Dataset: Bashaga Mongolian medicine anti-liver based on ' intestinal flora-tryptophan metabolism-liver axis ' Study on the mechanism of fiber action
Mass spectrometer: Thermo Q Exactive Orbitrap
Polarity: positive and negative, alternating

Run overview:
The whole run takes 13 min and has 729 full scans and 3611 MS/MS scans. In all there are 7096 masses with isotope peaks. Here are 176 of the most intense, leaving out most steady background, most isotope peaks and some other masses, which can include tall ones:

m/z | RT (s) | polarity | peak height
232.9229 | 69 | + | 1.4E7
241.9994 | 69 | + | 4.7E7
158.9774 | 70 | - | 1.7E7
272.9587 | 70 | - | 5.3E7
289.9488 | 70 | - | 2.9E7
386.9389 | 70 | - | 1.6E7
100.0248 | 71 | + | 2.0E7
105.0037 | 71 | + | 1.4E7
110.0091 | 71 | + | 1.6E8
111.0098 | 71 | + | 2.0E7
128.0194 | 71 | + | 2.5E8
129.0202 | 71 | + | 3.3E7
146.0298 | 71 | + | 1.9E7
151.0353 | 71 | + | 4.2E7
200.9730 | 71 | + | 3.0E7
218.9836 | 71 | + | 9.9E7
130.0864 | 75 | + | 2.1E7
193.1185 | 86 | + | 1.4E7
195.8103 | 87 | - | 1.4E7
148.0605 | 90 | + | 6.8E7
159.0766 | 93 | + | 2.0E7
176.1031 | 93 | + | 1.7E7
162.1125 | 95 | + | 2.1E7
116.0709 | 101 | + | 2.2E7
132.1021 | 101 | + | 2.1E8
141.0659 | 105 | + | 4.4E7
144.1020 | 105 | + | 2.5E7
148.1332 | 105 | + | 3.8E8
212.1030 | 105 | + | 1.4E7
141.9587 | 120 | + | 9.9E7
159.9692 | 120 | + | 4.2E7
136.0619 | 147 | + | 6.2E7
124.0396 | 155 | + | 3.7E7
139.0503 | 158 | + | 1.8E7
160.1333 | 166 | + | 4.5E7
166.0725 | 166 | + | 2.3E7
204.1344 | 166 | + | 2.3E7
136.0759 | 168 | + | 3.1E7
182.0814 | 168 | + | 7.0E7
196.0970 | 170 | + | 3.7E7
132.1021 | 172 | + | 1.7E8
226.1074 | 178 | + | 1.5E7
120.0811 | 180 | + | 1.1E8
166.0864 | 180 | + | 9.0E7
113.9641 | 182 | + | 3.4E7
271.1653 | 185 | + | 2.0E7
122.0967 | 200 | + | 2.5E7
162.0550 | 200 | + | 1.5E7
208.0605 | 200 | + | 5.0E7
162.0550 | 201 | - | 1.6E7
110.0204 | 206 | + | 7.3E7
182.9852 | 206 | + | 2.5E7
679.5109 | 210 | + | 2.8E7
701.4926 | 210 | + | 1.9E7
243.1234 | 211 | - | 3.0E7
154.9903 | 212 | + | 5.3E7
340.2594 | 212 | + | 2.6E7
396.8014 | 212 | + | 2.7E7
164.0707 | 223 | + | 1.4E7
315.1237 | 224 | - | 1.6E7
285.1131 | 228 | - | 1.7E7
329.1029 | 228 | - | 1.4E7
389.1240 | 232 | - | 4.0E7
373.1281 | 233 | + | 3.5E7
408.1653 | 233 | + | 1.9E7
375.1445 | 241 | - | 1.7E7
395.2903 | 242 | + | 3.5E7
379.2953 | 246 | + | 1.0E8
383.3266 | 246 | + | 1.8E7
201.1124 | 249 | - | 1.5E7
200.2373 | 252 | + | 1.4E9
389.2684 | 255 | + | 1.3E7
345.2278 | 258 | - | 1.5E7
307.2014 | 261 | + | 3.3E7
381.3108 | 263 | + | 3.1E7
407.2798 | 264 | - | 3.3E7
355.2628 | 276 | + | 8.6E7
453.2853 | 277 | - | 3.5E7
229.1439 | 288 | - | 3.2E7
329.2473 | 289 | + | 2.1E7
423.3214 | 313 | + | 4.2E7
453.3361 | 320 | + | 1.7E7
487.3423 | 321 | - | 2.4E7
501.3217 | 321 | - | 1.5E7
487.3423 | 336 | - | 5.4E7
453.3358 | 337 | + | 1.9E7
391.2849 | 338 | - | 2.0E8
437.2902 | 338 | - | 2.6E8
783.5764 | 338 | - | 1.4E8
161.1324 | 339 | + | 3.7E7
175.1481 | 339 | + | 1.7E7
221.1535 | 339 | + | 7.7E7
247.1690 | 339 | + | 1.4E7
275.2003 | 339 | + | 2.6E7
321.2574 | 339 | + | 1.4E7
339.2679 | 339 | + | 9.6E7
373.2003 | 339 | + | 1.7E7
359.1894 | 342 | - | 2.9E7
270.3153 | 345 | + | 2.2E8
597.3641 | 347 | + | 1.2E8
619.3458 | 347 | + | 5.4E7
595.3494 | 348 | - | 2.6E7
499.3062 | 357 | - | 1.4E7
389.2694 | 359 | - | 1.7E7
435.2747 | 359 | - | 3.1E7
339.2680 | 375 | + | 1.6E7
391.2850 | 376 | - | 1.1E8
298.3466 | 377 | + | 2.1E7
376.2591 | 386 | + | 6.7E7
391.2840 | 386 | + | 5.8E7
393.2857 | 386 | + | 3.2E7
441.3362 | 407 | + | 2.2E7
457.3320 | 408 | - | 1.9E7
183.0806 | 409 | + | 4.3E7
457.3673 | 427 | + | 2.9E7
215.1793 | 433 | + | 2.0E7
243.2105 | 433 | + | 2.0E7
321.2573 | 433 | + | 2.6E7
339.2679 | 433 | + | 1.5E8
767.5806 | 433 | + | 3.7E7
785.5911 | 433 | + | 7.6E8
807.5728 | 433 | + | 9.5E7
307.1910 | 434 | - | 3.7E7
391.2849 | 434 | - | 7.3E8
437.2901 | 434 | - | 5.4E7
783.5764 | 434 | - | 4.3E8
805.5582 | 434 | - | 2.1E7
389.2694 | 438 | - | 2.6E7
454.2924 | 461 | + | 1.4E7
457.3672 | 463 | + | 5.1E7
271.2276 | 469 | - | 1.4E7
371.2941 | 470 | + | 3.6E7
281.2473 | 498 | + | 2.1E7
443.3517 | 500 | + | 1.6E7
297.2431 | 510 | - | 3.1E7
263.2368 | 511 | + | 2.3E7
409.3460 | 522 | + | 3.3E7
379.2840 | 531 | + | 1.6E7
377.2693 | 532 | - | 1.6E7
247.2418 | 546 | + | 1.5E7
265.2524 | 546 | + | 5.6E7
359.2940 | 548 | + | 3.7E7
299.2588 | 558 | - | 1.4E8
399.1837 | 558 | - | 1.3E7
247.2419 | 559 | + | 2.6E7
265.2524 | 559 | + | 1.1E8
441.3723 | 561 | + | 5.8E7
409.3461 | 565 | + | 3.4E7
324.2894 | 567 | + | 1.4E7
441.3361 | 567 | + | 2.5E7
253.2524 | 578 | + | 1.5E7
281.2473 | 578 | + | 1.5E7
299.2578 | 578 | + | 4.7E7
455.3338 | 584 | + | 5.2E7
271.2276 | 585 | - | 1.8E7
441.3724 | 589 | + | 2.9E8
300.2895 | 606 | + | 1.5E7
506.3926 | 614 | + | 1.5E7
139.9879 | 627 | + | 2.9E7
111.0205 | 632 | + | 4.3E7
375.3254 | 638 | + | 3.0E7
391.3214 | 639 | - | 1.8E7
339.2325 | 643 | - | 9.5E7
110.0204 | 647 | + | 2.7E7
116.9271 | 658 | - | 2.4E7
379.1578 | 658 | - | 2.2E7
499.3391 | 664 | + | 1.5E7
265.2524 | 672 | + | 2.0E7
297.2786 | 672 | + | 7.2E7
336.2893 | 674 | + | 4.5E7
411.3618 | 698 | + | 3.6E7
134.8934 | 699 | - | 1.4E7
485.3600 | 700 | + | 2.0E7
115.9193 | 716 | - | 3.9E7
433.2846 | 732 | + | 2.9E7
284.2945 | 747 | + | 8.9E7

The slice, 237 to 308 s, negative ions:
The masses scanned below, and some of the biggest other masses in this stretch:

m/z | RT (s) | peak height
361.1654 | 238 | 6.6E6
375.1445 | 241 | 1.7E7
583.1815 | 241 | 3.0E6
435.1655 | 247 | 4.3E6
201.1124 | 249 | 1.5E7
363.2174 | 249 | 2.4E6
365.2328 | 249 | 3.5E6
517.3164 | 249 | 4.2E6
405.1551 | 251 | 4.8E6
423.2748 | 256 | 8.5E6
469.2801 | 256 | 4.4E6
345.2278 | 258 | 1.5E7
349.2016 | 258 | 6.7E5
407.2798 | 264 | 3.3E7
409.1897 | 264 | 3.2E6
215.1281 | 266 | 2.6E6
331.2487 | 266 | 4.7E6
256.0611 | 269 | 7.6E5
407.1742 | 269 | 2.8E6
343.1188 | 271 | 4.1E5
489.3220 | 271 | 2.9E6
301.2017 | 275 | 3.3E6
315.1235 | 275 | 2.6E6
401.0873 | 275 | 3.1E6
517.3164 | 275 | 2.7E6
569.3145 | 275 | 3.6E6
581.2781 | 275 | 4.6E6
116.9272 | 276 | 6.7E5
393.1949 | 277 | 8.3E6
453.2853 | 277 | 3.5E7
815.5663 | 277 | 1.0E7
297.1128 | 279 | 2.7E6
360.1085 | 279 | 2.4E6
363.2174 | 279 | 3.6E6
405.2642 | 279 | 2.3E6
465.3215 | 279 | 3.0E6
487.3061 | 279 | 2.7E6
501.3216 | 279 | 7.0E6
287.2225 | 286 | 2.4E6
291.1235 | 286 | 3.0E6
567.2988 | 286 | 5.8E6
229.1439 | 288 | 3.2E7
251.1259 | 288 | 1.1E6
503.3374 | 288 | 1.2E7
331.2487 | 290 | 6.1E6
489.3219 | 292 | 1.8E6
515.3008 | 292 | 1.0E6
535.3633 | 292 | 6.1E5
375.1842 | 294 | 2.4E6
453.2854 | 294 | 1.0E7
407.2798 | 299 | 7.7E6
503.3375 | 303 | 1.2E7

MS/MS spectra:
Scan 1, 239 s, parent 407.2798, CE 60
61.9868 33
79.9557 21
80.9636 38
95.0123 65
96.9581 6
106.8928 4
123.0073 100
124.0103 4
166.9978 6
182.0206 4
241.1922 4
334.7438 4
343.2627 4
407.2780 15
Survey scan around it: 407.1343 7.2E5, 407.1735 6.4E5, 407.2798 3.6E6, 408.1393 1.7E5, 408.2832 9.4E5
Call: Ion formula probably C24H39O5-. This scan alone may not settle the call. Much of the strong signal is not assigned to this ion.

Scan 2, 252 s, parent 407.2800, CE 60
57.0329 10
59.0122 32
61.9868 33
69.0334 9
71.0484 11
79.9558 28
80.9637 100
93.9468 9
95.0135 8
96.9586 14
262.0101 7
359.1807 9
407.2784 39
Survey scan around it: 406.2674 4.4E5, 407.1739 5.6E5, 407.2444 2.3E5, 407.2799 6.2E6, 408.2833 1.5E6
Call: Ion formula probably C24H39O5-. This scan alone may not settle the call. Much of the strong signal is not assigned to this ion.

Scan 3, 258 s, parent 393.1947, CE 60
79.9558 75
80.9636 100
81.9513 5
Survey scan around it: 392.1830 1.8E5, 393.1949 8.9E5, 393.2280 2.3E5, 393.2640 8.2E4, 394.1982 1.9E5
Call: Ion formula probably C18H33O7S-. This scan alone may not settle the call. Much of the strong signal is not assigned to this ion.

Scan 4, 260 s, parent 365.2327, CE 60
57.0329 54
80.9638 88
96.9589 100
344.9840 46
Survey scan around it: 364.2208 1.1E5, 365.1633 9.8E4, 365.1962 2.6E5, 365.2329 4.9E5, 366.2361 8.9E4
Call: Ion formula probably C21H33O5-. This scan alone may not settle the call. Much of the strong signal is not assigned to this ion.

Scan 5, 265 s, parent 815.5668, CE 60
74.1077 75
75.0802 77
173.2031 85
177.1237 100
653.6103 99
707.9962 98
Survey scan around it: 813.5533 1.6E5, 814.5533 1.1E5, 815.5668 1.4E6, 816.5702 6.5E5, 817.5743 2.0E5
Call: Ion formula probably C48H79O10-. Another ion of the same compound would help confirm this. Much of the strong signal is not assigned to this ion.

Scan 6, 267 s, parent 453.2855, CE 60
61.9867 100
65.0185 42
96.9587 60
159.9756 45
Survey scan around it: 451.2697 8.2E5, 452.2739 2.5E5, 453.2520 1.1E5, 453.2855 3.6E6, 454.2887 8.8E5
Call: Ion formula probably C25H41O7-. Much of the strong signal is not assigned to this ion.

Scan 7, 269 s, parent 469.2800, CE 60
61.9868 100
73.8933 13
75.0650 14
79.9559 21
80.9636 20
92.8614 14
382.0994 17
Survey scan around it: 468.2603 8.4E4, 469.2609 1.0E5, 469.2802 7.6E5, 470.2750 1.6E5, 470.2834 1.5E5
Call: Ion formula probably C25H41O8-. Another ion of the same compound would help confirm this. Much of the strong signal is not assigned to this ion.

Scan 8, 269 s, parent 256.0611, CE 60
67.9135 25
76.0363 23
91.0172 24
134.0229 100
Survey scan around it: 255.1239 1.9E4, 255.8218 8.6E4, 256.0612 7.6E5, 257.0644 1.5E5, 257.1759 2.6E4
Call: Ion formula probably C14H10NO4-. Much of the strong signal is not assigned to this ion.

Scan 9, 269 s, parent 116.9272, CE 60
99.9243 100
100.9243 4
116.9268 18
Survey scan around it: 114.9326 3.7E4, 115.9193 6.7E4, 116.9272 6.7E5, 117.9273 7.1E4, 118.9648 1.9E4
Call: Likely inorganic or metal-containing ion.

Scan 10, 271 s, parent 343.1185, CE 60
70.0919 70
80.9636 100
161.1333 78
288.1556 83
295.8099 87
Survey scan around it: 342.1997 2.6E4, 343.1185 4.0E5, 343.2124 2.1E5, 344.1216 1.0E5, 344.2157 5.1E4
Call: Ion formula C19H19O6-; adduct and structure open. Another ion of the same compound would help confirm this. Much of the strong signal is not assigned to this ion.

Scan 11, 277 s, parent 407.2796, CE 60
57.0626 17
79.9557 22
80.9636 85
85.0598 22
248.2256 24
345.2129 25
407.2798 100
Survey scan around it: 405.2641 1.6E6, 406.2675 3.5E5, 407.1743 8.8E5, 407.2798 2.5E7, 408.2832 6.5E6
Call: Ion formula probably C24H39O5-. This scan alone may not settle the call. Much of the strong signal is not assigned to this ion.

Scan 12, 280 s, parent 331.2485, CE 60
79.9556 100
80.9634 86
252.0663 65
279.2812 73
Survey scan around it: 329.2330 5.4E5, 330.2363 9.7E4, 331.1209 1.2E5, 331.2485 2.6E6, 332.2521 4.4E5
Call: Ion formula probably C18H35O5-. Much of the strong signal is not assigned to this ion.

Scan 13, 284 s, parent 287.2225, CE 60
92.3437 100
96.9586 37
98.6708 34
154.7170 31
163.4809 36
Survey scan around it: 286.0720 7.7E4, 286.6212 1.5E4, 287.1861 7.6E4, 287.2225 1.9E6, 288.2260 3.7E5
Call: Ion formula C16H31O4-; adduct and structure open. This scan alone may not settle the call. Much of the strong signal is not assigned to this ion.

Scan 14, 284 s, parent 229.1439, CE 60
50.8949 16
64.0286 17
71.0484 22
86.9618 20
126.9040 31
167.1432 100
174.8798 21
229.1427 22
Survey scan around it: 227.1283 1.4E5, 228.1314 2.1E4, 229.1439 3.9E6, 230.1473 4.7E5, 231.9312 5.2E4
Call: Ion formula probably C12H21O4-. This scan alone may not settle the call. Much of the strong signal is not assigned to this ion.

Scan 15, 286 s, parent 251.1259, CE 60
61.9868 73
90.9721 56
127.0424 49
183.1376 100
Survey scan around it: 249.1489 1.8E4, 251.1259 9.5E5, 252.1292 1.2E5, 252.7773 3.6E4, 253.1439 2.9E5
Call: Ion formula probably C12H20NaO4-. Another ion of the same compound would help confirm this. Much of the strong signal is not assigned to this ion.

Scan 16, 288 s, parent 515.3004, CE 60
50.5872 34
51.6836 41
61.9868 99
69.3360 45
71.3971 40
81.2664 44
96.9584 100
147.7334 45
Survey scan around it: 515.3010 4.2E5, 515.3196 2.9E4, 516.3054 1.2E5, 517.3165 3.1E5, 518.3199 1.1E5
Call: Ion formula probably C30H43O7-. This scan alone may not settle the call. Much of the strong signal is not assigned to this ion.

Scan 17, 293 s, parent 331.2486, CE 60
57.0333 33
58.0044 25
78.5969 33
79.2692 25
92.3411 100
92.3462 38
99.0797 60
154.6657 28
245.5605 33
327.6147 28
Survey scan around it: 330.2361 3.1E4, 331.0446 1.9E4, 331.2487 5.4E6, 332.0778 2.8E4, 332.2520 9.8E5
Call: Ion formula C18H35O5-; adduct and structure open. This scan alone may not settle the call. Much of the strong signal is not assigned to this ion.

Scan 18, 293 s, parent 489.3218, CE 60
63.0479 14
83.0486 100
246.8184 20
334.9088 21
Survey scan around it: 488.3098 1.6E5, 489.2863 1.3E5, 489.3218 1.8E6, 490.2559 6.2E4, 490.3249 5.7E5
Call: Ion formula probably C29H45O6-. Much of the strong signal is not assigned to this ion.

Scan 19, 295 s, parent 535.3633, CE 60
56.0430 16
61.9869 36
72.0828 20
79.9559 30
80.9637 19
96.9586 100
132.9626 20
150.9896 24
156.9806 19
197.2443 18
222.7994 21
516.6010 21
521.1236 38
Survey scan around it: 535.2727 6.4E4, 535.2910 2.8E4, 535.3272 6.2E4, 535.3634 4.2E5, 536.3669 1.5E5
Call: Ion formula probably C31H51O7-. This scan alone may not settle the call. Much of the strong signal is not assigned to this ion.

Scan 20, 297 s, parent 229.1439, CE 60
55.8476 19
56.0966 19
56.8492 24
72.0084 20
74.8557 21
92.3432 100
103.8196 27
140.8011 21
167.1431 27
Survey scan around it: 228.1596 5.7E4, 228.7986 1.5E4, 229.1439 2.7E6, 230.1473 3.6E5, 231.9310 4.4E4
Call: Ion formula probably C12H21O4-. This scan alone may not settle the call. Much of the strong signal is not assigned to this ion.

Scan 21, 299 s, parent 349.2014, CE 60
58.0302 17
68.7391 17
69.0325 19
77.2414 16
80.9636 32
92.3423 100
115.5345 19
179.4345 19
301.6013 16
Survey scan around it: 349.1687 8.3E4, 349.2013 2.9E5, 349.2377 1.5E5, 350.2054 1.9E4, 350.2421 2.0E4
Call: Ion formula probably C20H29O5-. This scan alone may not settle the call. Much of the strong signal is not assigned to this ion.

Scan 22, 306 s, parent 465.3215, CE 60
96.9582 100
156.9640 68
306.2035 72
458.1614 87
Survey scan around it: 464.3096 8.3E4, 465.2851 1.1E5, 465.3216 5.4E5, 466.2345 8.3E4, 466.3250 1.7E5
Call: Ion formula probably C27H45O6-. This scan alone may not settle the call. Much of the strong signal is not assigned to this ion.

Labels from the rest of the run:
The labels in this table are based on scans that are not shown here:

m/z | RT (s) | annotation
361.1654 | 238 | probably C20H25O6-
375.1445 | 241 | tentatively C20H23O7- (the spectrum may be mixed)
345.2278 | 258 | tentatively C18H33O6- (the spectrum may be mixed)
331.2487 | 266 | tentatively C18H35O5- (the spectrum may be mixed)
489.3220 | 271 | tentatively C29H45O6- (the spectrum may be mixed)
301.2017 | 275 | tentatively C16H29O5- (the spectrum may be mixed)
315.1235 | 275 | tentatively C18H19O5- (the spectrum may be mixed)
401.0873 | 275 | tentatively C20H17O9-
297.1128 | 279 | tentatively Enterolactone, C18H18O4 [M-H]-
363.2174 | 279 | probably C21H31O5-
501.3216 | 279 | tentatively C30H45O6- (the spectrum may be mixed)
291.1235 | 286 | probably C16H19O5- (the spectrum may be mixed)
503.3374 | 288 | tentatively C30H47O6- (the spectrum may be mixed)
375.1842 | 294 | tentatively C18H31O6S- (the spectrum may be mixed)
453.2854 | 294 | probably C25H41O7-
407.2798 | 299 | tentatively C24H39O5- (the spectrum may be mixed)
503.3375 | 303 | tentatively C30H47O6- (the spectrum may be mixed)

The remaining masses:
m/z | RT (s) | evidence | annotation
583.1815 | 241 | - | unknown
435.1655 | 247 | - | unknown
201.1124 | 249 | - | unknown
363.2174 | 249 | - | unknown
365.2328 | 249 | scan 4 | tentatively C21H33O5- (the spectrum may be mixed)
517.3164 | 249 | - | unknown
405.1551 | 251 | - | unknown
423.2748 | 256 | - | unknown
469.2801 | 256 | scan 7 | tentatively C25H41O8- (the spectrum may be mixed)
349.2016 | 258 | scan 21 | tentatively C20H29O5- (the spectrum may be mixed)
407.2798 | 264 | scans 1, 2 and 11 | tentatively C24H39O5- (the spectrum may be mixed)
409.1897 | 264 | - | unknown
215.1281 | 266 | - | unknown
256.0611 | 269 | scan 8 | tentatively C14H10NO4- (the spectrum may be mixed)
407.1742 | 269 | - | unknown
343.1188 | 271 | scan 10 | probably C19H19O6- (the spectrum may be mixed)
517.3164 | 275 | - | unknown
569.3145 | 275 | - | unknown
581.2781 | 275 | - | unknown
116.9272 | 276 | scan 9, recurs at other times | probably an inorganic or metal-containing ion (perhaps background, or a peak's tail)
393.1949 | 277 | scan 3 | tentatively C18H33O7S- (the spectrum may be mixed)
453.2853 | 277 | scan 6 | tentatively C25H41O7- (the spectrum may be mixed)
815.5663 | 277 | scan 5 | tentatively C48H79O10- (the spectrum may be mixed)
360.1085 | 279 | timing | probably [M+NO3]- of the molecule that gives 297.1128 (tentatively Enterolactone)
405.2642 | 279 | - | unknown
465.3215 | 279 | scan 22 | tentatively C27H45O6- (the spectrum may be mixed)
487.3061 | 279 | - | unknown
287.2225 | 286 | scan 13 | probably C16H31O4- (the spectrum may be mixed)
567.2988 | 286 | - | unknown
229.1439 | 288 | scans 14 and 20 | tentatively C12H21O4- (the spectrum may be mixed)
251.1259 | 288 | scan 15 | tentatively C12H20NaO4- (the spectrum may be mixed)
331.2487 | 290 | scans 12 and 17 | tentatively C18H35O5- (the spectrum may be mixed)
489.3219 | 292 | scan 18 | tentatively C29H45O6- (the spectrum may be mixed)
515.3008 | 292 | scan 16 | tentatively C30H43O7- (the spectrum may be mixed)
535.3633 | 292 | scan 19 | tentatively C31H51O7- (the spectrum may be mixed)

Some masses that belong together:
- At 279 s, 2 masses probably come from one molecule, tentatively Enterolactone (C18H18O4): 297.1128 [M-H]- and 360.1085 [M+NO3]-.